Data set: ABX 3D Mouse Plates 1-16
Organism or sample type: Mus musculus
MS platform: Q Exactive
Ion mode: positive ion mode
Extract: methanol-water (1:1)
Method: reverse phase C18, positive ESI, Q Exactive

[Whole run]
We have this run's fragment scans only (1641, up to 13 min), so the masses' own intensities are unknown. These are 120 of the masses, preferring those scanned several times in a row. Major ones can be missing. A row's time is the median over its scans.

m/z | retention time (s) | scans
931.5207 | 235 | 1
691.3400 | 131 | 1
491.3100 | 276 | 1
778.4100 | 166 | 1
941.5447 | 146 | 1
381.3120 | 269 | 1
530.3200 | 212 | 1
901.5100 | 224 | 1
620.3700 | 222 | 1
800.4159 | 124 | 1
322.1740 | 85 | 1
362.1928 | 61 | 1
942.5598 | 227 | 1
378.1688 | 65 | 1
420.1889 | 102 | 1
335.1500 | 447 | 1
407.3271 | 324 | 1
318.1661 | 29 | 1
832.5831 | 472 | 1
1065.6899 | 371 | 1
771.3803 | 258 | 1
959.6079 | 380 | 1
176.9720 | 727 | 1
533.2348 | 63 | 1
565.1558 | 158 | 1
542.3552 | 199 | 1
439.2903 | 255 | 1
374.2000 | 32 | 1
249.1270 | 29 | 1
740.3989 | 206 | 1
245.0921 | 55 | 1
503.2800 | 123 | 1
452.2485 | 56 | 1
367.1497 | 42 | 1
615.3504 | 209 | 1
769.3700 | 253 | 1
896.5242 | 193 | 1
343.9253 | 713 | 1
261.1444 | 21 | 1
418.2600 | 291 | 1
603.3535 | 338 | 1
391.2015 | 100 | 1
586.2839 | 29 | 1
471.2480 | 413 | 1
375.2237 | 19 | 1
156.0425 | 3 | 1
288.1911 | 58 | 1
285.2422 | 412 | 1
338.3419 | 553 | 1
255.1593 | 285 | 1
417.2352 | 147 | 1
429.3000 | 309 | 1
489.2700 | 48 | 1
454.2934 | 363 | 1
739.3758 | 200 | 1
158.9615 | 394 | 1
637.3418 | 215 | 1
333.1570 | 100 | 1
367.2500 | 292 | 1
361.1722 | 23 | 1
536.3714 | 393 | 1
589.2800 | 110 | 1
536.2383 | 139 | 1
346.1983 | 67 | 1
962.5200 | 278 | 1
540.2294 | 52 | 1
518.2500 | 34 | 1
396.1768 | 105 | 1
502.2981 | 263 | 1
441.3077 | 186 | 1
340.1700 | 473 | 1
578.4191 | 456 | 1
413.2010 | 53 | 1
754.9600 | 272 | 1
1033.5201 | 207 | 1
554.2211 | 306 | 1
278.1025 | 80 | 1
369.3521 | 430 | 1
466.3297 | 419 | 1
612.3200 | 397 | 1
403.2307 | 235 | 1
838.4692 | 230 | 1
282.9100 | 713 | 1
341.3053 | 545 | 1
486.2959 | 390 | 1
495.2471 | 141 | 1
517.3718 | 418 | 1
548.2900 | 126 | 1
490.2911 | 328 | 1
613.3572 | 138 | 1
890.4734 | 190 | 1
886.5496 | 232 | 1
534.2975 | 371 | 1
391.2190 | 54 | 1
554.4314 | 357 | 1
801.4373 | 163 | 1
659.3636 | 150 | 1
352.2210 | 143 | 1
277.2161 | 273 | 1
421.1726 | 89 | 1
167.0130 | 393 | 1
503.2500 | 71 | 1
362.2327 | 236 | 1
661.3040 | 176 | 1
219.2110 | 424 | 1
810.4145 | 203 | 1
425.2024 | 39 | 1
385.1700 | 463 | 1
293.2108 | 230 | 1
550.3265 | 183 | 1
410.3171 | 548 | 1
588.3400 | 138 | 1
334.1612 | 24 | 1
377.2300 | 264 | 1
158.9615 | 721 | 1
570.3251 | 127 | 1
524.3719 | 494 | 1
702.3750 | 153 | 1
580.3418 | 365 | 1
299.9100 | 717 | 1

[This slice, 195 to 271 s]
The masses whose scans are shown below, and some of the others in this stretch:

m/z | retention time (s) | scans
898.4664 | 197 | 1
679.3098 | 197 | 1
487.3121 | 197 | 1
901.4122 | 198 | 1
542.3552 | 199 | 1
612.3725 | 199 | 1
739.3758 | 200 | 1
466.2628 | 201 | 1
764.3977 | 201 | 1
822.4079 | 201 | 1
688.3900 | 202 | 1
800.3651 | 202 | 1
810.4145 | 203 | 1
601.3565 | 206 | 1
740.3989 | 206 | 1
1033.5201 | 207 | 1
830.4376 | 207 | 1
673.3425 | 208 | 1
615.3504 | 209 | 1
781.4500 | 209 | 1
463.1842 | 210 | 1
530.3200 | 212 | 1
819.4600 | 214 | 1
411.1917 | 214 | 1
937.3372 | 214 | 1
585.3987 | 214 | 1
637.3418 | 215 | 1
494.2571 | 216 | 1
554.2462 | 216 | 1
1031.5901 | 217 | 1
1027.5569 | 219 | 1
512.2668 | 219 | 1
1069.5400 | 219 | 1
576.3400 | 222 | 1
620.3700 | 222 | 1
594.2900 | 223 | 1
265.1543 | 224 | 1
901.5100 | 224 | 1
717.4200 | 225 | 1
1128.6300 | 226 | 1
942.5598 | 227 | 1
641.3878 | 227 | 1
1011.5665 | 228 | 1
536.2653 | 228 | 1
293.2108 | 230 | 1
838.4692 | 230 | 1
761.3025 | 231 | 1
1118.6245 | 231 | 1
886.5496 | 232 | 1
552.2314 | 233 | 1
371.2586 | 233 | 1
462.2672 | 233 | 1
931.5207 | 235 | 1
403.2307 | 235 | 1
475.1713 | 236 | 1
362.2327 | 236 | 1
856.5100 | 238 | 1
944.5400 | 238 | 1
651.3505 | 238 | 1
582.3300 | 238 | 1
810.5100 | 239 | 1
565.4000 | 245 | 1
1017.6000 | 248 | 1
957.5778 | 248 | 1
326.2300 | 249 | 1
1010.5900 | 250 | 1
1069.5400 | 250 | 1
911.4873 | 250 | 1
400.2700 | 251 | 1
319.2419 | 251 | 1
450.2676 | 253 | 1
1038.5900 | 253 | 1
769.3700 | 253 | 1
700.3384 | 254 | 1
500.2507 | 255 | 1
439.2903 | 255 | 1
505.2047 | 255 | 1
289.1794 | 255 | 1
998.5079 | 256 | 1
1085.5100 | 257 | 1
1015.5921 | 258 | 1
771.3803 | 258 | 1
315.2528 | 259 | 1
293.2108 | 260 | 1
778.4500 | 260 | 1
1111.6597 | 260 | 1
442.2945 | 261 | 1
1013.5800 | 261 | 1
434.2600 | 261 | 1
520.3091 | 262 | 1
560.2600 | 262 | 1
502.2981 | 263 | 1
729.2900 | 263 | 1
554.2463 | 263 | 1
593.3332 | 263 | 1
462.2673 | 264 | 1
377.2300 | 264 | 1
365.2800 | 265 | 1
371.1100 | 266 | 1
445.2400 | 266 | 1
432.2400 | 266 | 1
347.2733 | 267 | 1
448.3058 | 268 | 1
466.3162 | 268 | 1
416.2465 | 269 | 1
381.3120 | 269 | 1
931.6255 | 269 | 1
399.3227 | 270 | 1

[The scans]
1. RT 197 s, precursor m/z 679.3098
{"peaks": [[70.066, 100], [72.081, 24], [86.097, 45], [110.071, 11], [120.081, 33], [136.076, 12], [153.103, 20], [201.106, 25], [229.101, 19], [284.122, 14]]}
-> Small ions: 153.103 C8H13N2O+, 136.076 C8H10NO+, 120.081 C8H10N+, 110.071 C5H8N3+, 86.097 C5H12N+, 72.081 C4H10N+, 70.066 C4H8N+. Often a marker: 120.081 (phenylalanine immonium), 86.097 (leucine or isoleucine immonium), 70.066 (proline immonium); isomers are possible. Formula: undetermined. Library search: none.

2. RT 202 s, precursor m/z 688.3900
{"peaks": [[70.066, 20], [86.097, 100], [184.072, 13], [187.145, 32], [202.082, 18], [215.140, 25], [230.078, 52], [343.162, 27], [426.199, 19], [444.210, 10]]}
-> C30H54N7O11+; most likely C30H53N7O11 as [M+H]+. No structure assigned. Estimated probability 0.97. Likely class: Carboxylic acids and derivatives.
Peak assignments: 70.066 C4H8N+ | 86.097 C5H12N+ | 187.145 C9H19N2O2+ | 202.082 C7H12N3O4+ | 215.140 C10H19N2O3+ | 230.078 C8H12N3O5+ | 444.210 C18H30N5O8+

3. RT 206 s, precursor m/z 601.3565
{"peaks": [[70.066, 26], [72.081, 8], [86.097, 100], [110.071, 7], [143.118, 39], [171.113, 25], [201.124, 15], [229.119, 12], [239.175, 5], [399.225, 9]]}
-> C27H49N6O9+; most likely C27H48N6O9 as [M+H]+. No structure assigned. Estimated probability 0.95. Likely class: Carboxylic acids and derivatives.
Peak assignments: 70.066 C4H8N+ | 72.081 C4H10N+ | 86.097 C5H12N+ | 110.071 C5H8N3+ | 143.118 C7H15N2O+ | 171.113 C8H15N2O2+ | 201.124 C9H17N2O3+ | 239.175 C13H23N2O2+ | 399.225 C18H31N4O6+

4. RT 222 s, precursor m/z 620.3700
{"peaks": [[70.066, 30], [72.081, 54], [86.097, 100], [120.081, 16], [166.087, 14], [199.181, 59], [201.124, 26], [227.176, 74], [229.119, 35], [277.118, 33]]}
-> Small ions: 120.081 C8H10N+, 86.097 C5H12N+, 72.081 C4H10N+, 70.066 C4H8N+. Often a marker: 120.081 (phenylalanine immonium), 86.097 (leucine or isoleucine immonium), 70.066 (proline immonium); isomers are possible. Ranked ion formulas (unconfirmed): C36H50N3O6+, score 0.23. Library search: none.

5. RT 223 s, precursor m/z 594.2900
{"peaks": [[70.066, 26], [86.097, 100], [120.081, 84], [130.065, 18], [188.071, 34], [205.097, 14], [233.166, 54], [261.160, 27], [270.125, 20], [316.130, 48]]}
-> C31H40N5O7+; most likely C31H39N5O7 as [M+H]+. No structure assigned. Estimated probability 0.97. Likely class: Polypeptides.
Peak assignments: 70.066 C4H8N+ | 86.097 C5H12N+ | 120.081 C8H10N+ | 130.065 C9H8N+ | 188.071 C11H10NO2+ | 205.097 C11H13N2O2+ | 233.166 C14H21N2O+ | 261.160 C15H21N2O2+ | 270.125 C15H16N3O2+ | 316.130 C16H18N3O4+
Ranked candidates for C31H39N5O7 [M+H]+: CC(C)CC(N)C(=O)NC(Cc1ccccc1)C(=O)NC(CCC(=O)O)C(=O)NC(Cc1c[nH]c2ccccc12)C(=O)O (in silico): 0.09 | CCC(C)C(N)C(=O)NC(Cc1ccccc1)C(=O)NC(CCC(=O)O)C(=O)NC(Cc1c[nH]c2ccccc12)C(=O)O (in silico): 0.06 | other: 0.85

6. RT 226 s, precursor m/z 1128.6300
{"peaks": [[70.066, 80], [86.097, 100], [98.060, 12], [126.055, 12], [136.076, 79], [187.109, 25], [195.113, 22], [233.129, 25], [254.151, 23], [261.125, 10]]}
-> Small ions: 136.076 C8H10NO+, 126.055 C6H8NO2+, 98.060 C5H8NO+, 86.097 C5H12N+, 70.066 C4H8N+. Often a marker: 136.076 (tyrosine immonium), 86.097 (leucine or isoleucine immonium), 70.066 (proline immonium); isomers are possible. Formula: undetermined. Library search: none.

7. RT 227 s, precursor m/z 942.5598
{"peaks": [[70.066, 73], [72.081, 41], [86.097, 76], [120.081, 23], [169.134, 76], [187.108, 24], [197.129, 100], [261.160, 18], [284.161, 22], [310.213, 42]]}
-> Small ions: 169.134 C9H17N2O+, 120.081 C8H10N+, 86.097 C5H12N+, 72.081 C4H10N+, 70.066 C4H8N+. Often a marker: 120.081 (phenylalanine immonium), 86.097 (leucine or isoleucine immonium), 70.066 (proline immonium); isomers are possible. Formula: undetermined. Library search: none.

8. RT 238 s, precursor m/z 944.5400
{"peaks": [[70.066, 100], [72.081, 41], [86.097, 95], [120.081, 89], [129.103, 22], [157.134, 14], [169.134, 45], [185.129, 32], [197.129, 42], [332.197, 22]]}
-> Small ions: 169.134 C9H17N2O+, 157.134 C8H17N2O+, 129.103 C6H13N2O+, 120.081 C8H10N+, 86.097 C5H12N+, 72.081 C4H10N+, 70.066 C4H8N+. Often a marker: 120.081 (phenylalanine immonium), 86.097 (leucine or isoleucine immonium), 70.066 (proline immonium); isomers are possible. Formula: undetermined. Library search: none.

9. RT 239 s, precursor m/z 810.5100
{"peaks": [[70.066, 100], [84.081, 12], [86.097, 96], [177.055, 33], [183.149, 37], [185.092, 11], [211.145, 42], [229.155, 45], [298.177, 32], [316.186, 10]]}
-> Small ions: 86.097 C5H12N+, 84.081 C5H10N+, 70.066 C4H8N+. Often a marker: 86.097 (leucine or isoleucine immonium), 70.066 (proline immonium); isomers are possible. Formula: undetermined. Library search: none.

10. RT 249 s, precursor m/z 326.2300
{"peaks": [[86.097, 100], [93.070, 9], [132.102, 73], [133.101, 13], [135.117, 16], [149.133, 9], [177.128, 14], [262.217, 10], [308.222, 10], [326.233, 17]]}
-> Small ions: 132.102 C6H14NO2+, 93.070 C7H9+, 86.097 C5H12N+. Often a marker: 86.097 (leucine or isoleucine immonium); isomers are possible. Formula: undetermined. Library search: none.

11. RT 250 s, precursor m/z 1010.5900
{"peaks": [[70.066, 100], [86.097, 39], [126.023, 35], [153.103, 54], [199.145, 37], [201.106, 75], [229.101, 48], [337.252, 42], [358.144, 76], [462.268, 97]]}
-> Small ions: 153.103 C8H13N2O+, 86.097 C5H12N+, 70.066 C4H8N+. Often a marker: 86.097 (leucine or isoleucine immonium), 70.066 (proline immonium); isomers are possible. Formula: undetermined. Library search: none.

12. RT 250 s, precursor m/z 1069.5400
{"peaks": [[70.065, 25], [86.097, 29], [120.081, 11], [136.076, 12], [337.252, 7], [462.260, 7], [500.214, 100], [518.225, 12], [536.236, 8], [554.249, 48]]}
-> Small ions: 136.076 C8H10NO+, 120.081 C8H10N+, 86.097 C5H12N+, 70.065 C4H8N+. Often a marker: 86.097 (leucine or isoleucine immonium), 70.065 (proline immonium); isomers are possible. Formula: undetermined. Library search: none.

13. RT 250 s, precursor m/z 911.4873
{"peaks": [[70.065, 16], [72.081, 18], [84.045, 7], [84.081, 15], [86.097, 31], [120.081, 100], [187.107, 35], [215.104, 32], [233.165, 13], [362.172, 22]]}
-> Small ions: 120.081 C8H10N+, 86.097 C5H12N+, 84.081 C5H10N+, 84.045 C4H6NO+, 72.081 C4H10N+, 70.065 C4H8N+. Often a marker: 120.081 (phenylalanine immonium), 86.097 (leucine or isoleucine immonium), 70.065 (proline immonium); isomers are possible. Formula: undetermined. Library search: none.

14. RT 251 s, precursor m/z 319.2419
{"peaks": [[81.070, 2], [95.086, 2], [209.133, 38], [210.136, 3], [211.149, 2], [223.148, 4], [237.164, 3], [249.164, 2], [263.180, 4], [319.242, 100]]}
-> Ion formula probably C24H31+. This scan alone may not settle the call. Estimated probability 0.74.
Peak assignments: 81.070 C6H9+ | 95.086 C7H11+ | 209.133 C16H17+ | 211.149 C16H19+ | 223.148 C17H19+ (loss of C7H12) | 237.164 C18H21+ (loss of C6H10) | 249.164 C19H21+ (loss of C5H10) | 263.180 C20H23+ (loss of C4H8) | 319.242 C24H31+ precursor

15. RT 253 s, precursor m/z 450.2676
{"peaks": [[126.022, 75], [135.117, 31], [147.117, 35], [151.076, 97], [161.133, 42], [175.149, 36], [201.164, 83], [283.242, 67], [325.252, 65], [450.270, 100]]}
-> The ion is C25H40NO4S+. Estimated probability 0.97. Likely class: Steroids and steroid derivatives. This scan alone may not settle the call.
Peak assignments: 126.022 C2H8NO3S+ | 135.117 C10H15+ | 147.117 C11H15+ | 151.076 C9H11O2+ | 161.133 C12H17+ | 175.149 C13H19+ | 201.164 C15H21+ | 283.242 C21H31+ | 325.252 C23H33O+ | 450.270 C25H40NO4S+ precursor

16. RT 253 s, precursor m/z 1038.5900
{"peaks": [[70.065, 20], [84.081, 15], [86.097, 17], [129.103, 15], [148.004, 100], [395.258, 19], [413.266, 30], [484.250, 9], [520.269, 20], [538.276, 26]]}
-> Small ions: 129.103 C6H13N2O+, 86.097 C5H12N+, 84.081 C5H10N+, 70.065 C4H8N+. Often a marker: 86.097 (leucine or isoleucine immonium), 70.065 (proline immonium); isomers are possible. Formula: undetermined. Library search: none.

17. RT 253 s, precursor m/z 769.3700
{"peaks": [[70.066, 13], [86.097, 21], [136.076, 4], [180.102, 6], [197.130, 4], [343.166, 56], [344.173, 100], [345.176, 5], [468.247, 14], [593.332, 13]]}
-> Small ions: 86.097 C5H12N+, 70.066 C4H8N+. Often a marker: 86.097 (leucine or isoleucine immonium); isomers are possible. Formula: undetermined. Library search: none.

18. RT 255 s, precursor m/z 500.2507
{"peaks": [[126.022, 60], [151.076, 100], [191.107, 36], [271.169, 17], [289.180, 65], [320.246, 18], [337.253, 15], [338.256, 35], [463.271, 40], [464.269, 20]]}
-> C24H38NO10+; most likely C24H34O10 as [M+NH4]+. No structure assigned. Estimated probability 0.70.
Peak assignments: 151.076 C9H11O2+ | 191.107 C12H15O2+ | 271.169 C18H23O2+ | 289.180 C18H25O3+

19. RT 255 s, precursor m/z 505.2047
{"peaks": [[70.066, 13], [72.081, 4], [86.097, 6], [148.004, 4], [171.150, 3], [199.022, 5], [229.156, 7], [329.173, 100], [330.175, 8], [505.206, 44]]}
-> Comes out with scan 18, and together they fit one molecule, C24H34O10, as [M+NH4]+ there and [M+Na]+ here. Without that clue: Mass differences fit C6H8O6 to 329.173. Small ions: 86.097 C5H12N+, 70.066 C4H8N+. Formula: undetermined. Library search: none.

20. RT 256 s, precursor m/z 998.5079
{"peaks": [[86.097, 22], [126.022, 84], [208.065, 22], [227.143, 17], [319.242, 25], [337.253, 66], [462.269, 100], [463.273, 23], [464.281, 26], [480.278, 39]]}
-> Small ions: 86.097 C5H12N+. Often a marker: 86.097 (leucine or isoleucine immonium); isomers are possible. Formula: undetermined. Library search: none.

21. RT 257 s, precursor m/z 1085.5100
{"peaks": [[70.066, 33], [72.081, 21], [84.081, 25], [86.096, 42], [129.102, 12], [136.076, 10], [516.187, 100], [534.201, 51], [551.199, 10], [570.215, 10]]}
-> Small ions: 136.076 C8H10NO+, 129.102 C6H13N2O+, 86.096 C5H12N+, 84.081 C5H10N+, 72.081 C4H10N+, 70.066 C4H8N+. Often a marker: 86.096 (leucine or isoleucine immonium), 84.081 (lysine or pipecolate immonium), 70.066 (proline immonium); isomers are possible. Formula: undetermined. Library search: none.

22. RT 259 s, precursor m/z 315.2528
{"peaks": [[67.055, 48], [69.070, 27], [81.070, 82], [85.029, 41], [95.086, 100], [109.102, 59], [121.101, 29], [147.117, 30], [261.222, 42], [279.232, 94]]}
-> Tentatively the lipid FA 18:1;O2 (C18H34O4, [M+H]+). Estimated probability 0.53.
Peak assignments: 67.055 C5H7+ | 69.070 C5H9+ | 81.070 C6H9+ | 85.029 C4H5O2+ | 95.086 C7H11+ | 109.102 C8H13+ | 121.101 C9H13+ | 147.117 C11H15+ | 261.222 C18H29O+ (loss of 3 H2O) | 279.232 C18H31O2+ (loss of 2 H2O)

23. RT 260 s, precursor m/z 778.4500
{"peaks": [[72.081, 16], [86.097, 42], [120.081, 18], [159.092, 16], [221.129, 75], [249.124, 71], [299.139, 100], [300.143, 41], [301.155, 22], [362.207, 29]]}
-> Small ions: 159.092 C10H11N2+, 120.081 C8H10N+, 86.097 C5H12N+, 72.081 C4H10N+. Often a marker: 159.092 (tryptophan immonium), 120.081 (phenylalanine immonium); isomers are possible. Formula: undetermined. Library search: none.

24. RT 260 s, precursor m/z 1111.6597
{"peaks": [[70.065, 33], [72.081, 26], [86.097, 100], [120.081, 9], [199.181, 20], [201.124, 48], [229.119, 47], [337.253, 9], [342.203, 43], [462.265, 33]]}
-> Small ions: 120.081 C8H10N+, 86.097 C5H12N+, 72.081 C4H10N+, 70.065 C4H8N+. Often a marker: 86.097 (leucine or isoleucine immonium), 70.065 (proline immonium); isomers are possible. Formula: undetermined. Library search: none.

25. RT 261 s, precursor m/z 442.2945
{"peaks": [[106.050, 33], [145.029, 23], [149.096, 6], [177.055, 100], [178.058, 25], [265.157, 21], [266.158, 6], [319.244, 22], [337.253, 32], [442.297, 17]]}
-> Ion formula probably C27H40NO4+. Estimated probability 0.71.
Peak assignments: 106.050 C3H8NO3+ | 145.029 C9H5O2+ | 149.096 C10H13O+ | 177.055 C10H9O3+ | 319.244 C24H31+ | 337.253 C24H33O+ | 442.297 C27H40NO4+ precursor

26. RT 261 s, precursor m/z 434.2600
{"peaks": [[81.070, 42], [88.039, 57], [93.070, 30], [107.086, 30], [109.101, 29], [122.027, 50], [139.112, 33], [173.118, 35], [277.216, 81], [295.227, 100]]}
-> Small ions: 173.118 C9H17O3+, 139.112 C9H15O+, 109.101 C8H13+, 107.086 C8H11+, 93.070 C7H9+, 88.039 C3H6NO2+, 81.070 C6H9+. Formula: undetermined. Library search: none.

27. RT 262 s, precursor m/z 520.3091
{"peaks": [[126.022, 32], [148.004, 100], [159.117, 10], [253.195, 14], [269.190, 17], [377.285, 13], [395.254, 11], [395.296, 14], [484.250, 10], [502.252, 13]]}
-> Ion formula probably C27H47NNaO5S+. This scan alone may not settle the call. Estimated probability 0.66.
Peak assignments: 126.022 C2H8NO3S+ | 159.117 C12H15+ | 253.195 C19H25+ | 269.190 C19H25O+ | 377.285 C22H42NaOS+ | 395.296 C22H44NaO2S+

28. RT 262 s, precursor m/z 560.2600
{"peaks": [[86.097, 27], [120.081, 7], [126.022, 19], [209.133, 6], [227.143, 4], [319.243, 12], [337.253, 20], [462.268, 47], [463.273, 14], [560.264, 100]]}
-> Small ions: 120.081 C8H10N+, 86.097 C5H12N+. Often a marker: 86.097 (leucine or isoleucine immonium); isomers are possible. Formula: undetermined. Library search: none.

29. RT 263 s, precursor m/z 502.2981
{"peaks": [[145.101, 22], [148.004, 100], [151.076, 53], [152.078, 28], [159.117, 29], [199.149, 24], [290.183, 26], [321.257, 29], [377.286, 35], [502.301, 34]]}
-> Small ions: 159.117 C12H15+, 151.076 C9H11O2+, 145.101 C11H13+. Formula: undetermined. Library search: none.

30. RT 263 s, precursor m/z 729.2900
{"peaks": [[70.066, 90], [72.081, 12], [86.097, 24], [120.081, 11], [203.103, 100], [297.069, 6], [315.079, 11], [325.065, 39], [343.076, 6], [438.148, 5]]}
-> Small ions: 120.081 C8H10N+, 86.097 C5H12N+, 72.081 C4H10N+, 70.066 C4H8N+. Often a marker: 86.097 (leucine or isoleucine immonium), 70.066 (proline immonium); isomers are possible. Formula: undetermined. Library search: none.

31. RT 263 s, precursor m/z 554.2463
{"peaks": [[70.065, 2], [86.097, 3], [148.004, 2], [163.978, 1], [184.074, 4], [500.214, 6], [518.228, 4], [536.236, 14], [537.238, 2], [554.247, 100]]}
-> Mass differences fit H2O to 536.236, 3 H2O to 500.214. Small ions: 86.097 C5H12N+, 70.065 C4H8N+. Often a marker: 70.065 (proline immonium); isomers are possible. Formula: undetermined. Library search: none.

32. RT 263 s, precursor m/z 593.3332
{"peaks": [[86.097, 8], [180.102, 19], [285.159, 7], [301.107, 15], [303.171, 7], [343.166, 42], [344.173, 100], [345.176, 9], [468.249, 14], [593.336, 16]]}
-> C33H45N4O6+; most likely C33H44N4O6 as [M+H]+. No structure assigned. Estimated probability 0.73. Likely class: Tetrapyrroles and derivatives.
Peak assignments: 86.097 C5H12N+ | 180.102 C10H14NO2+ | 301.107 C17H17O5+ | 303.171 C17H23N2O3+ | 343.166 C19H23N2O4+ | 344.173 C19H24N2O4+• | 468.249 C26H34N3O5+ | 593.336 C33H45N4O6+ precursor
Ranked candidates for C33H44N4O6 [M+H]+: CCC1=C(C)C(Cc2[nH]c(C=C3N=C(CC4NC(=O)C(C)C4CC)C(C)=C3CCC(=O)O)c(CCC(=O)O)c2C)NC1=O (in silico): 0.16 | other: 0.84

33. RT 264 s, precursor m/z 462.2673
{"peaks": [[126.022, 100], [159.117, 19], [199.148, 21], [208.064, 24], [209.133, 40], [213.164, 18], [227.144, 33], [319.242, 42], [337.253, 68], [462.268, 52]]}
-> Ion formula probably C26H40NO4S+. Estimated probability 0.64.
Peak assignments: 126.022 C2H8NO3S+ | 159.117 C12H15+ | 199.148 C15H19+ | 208.064 C7H14NO4S+ | 209.133 C16H17+ | 213.164 C16H21+ | 227.144 C16H19O+ | 319.242 C24H31+ | 337.253 C24H33O+ | 462.268 C26H40NO4S+ precursor

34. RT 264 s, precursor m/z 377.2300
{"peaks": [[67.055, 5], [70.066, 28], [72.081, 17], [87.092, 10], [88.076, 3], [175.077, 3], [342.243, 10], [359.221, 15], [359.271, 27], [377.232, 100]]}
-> Mass differences fit H2O to 359.221. Small ions: 88.076 C4H10NO+, 87.092 C4H11N2+, 72.081 C4H10N+, 70.066 C4H8N+, 67.055 C5H7+. Often a marker: 70.066 (proline immonium); isomers are possible. Formula: undetermined. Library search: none.

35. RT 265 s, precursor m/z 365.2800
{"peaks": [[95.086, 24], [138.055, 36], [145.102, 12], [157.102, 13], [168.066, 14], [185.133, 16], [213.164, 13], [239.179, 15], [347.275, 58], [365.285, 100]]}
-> Small ions: 168.066 C8H10NO3+, 157.102 C12H13+, 145.102 C11H13+, 138.055 C7H8NO2+, 95.086 C7H11+. Formula: undetermined. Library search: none.

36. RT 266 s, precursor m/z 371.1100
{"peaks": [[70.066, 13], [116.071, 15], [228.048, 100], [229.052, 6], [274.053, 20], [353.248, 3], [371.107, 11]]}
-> Small ions: 116.071 C5H10NO2+, 70.066 C4H8N+. Ranked ion formulas (unconfirmed): C16H23N2O4S2+, score 0.26. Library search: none.

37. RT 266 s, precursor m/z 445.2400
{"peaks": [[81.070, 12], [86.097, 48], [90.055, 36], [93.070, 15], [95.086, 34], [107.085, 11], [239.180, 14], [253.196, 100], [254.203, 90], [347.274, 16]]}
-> Small ions: 107.085 C8H11+, 95.086 C7H11+, 93.070 C7H9+, 90.055 C3H8NO2+, 86.097 C5H12N+, 81.070 C6H9+. Often a marker: 86.097 (leucine or isoleucine immonium); isomers are possible. Formula: undetermined. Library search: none.

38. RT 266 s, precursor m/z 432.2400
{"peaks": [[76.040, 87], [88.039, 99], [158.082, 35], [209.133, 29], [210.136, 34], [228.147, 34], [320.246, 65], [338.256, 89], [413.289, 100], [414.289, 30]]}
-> Ion formula probably C21H38NO6S+. This scan alone may not settle the call. Estimated probability 0.66.
Peak assignments: 76.040 C2H6NO2+ | 88.039 C3H6NO2+ | 158.082 C7H12NO3+ | 209.133 C16H17+

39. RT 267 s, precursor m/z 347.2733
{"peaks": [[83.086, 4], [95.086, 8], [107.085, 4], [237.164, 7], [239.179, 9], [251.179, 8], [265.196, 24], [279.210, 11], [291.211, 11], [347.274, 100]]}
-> Ion formula probably C26H35+. This scan alone may not settle the call. Estimated probability 0.78.
Peak assignments: 83.086 C6H11+ | 95.086 C7H11+ | 107.085 C8H11+ | 237.164 C18H21+ | 239.179 C18H23+ | 251.179 C19H23+ (loss of C7H12) | 265.196 C20H25+ (loss of C6H10) | 279.210 C21H27+ (loss of C5H8) | 291.211 C22H27+ (loss of C4H8) | 347.274 C26H35+ precursor

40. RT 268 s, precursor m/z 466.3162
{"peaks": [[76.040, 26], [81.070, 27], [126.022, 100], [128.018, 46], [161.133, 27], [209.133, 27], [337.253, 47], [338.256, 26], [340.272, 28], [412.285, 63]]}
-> The ion is C26H44NO6+. Estimated probability 1.00. Likely class: Steroids and steroid derivatives.
Peak assignments: 76.040 C2H6NO2+ | 81.070 C6H9+ | 161.133 C12H17+ | 209.133 C16H17+ | 337.253 C24H33O+ | 412.285 C26H38NO3+ (loss of 3 H2O)

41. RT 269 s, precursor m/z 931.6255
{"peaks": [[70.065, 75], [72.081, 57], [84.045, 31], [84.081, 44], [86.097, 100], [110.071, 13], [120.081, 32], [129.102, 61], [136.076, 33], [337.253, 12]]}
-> [2M+H]+ of C26H43NO6: glycocholic acid, CC(CCC(=O)NCC(=O)O)C1CCC2C3C(O)CC4CC(O)CCC4(C)C3CC(O)C12C, or an isomer much like it. Estimated probability 0.90. Likely class: Steroids and steroid derivatives. Another ion of the same compound would help confirm this.
Peak assignments: 70.065 C4H8N+ | 72.081 C4H10N+ | 84.045 C4H6NO+ | 84.081 C5H10N+ | 86.097 C5H12N+ | 120.081 C8H10N+ | 129.102 C6H13N2O+ | 136.076 C8H10NO+ | 337.253 C24H33O+

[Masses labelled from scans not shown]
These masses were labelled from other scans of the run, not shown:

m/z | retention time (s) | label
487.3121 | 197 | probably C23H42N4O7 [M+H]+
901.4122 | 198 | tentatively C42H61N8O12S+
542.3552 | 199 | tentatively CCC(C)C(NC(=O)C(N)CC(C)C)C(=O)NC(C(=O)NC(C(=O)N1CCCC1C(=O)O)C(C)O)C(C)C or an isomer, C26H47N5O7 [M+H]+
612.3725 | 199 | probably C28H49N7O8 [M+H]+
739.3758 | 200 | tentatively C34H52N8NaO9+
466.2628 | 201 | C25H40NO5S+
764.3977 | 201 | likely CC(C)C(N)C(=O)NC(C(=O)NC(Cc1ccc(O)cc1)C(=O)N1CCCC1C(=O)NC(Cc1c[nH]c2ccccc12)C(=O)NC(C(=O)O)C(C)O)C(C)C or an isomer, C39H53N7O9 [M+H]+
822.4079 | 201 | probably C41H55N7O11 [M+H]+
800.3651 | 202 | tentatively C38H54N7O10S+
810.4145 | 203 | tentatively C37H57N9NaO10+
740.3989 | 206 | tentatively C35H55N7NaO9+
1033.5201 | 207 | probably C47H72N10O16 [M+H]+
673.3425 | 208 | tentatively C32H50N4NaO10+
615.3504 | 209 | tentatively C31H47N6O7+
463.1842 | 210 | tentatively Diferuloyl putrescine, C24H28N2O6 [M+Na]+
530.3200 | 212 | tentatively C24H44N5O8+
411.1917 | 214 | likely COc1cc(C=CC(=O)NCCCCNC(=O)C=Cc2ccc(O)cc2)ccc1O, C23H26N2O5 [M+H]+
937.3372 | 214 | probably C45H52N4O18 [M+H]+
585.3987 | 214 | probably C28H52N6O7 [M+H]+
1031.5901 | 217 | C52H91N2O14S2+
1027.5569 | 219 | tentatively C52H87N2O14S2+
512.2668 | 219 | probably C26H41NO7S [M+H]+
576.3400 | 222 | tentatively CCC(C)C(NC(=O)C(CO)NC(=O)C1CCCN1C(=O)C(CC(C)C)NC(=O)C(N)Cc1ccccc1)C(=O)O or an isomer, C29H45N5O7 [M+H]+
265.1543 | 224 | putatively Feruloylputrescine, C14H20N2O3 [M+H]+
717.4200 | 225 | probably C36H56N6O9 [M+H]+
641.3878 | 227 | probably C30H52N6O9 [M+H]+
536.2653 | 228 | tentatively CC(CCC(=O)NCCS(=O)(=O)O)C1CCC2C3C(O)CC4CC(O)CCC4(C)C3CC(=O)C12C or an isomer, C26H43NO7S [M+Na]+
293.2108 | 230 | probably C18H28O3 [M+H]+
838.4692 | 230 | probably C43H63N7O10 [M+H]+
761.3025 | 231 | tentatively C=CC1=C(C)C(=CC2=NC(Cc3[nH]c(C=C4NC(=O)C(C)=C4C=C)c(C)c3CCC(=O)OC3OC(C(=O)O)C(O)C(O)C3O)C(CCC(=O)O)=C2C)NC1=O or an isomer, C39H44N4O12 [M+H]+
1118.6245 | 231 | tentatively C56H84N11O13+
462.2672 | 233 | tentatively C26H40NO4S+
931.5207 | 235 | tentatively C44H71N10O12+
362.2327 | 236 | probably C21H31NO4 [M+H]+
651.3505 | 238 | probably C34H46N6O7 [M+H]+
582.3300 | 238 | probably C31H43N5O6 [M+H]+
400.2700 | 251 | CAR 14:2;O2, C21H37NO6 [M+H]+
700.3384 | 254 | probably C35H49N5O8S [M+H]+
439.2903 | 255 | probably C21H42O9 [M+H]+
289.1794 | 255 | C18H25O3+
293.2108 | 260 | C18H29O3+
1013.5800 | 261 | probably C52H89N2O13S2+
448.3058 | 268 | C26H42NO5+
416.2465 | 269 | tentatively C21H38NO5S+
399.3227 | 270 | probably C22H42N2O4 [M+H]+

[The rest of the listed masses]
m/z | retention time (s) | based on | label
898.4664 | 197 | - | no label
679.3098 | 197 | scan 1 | no label
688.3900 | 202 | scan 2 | probably C30H53N7O11 [M+H]+
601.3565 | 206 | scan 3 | probably C27H48N6O9 [M+H]+
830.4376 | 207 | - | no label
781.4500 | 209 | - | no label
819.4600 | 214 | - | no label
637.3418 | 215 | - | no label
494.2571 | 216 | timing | probably [M+H-H2O]+ of the molecule that gives 512.2668 (C26H41NO7S)
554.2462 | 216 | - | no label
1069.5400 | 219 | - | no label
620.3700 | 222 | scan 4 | no label
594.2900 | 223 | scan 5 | probably C31H39N5O7 [M+H]+
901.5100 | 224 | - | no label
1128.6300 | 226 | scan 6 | no label
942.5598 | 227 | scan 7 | no label
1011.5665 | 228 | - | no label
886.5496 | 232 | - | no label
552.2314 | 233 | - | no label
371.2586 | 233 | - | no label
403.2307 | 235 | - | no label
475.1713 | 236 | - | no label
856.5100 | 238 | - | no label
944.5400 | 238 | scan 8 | no label
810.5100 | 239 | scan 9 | no label
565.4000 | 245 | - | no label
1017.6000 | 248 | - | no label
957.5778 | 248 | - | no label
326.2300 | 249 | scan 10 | no label
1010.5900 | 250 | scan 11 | no label
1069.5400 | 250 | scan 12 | no label
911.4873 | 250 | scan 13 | no label
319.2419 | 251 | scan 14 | tentatively C24H31+
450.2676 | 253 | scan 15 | probably C25H40NO4S+
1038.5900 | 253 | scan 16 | no label
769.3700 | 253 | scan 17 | no label
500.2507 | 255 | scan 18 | probably C24H34O10 [M+NH4]+
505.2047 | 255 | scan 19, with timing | probably [M+Na]+ of the molecule that gives 500.2507 (C24H34O10)
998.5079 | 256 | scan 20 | no label
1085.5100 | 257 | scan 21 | no label
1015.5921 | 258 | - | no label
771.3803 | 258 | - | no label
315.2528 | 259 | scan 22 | tentatively FA 18:1;O2, C18H34O4 [M+H]+
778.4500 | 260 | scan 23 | no label
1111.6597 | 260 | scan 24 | no label
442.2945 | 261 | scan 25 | tentatively C27H40NO4+
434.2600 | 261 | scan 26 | no label
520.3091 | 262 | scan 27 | tentatively C27H47NNaO5S+
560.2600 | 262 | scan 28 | no label
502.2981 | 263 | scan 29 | no label
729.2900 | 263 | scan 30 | no label
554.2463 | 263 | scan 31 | no label
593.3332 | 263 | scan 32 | probably C33H44N4O6 [M+H]+
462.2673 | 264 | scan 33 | tentatively C26H40NO4S+
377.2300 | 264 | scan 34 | no label
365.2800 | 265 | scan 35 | no label
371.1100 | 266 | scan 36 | no label
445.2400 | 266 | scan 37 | no label
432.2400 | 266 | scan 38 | tentatively C21H38NO6S+
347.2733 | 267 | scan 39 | tentatively C26H35+
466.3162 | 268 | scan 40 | C26H44NO6+
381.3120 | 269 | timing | probably [M+H-H2O]+ of the molecule that gives 399.3227 (C22H42N2O4)
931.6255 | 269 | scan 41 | likely glycocholic acid or an isomer, C26H43NO6 [2M+H]+

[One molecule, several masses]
- At 219 s, 2 masses probably come from one molecule, C26H41NO7S: 512.2668 [M+H]+ and 494.2571 [M+H-H2O]+.
- At 255 s, 2 masses probably come from one molecule, C24H34O10: 500.2507 [M+NH4]+ and 505.2047 [M+Na]+.
- At 270 s, 2 masses probably come from one molecule, C22H42N2O4: 399.3227 [M+H]+ and 381.3120 [M+H-H2O]+.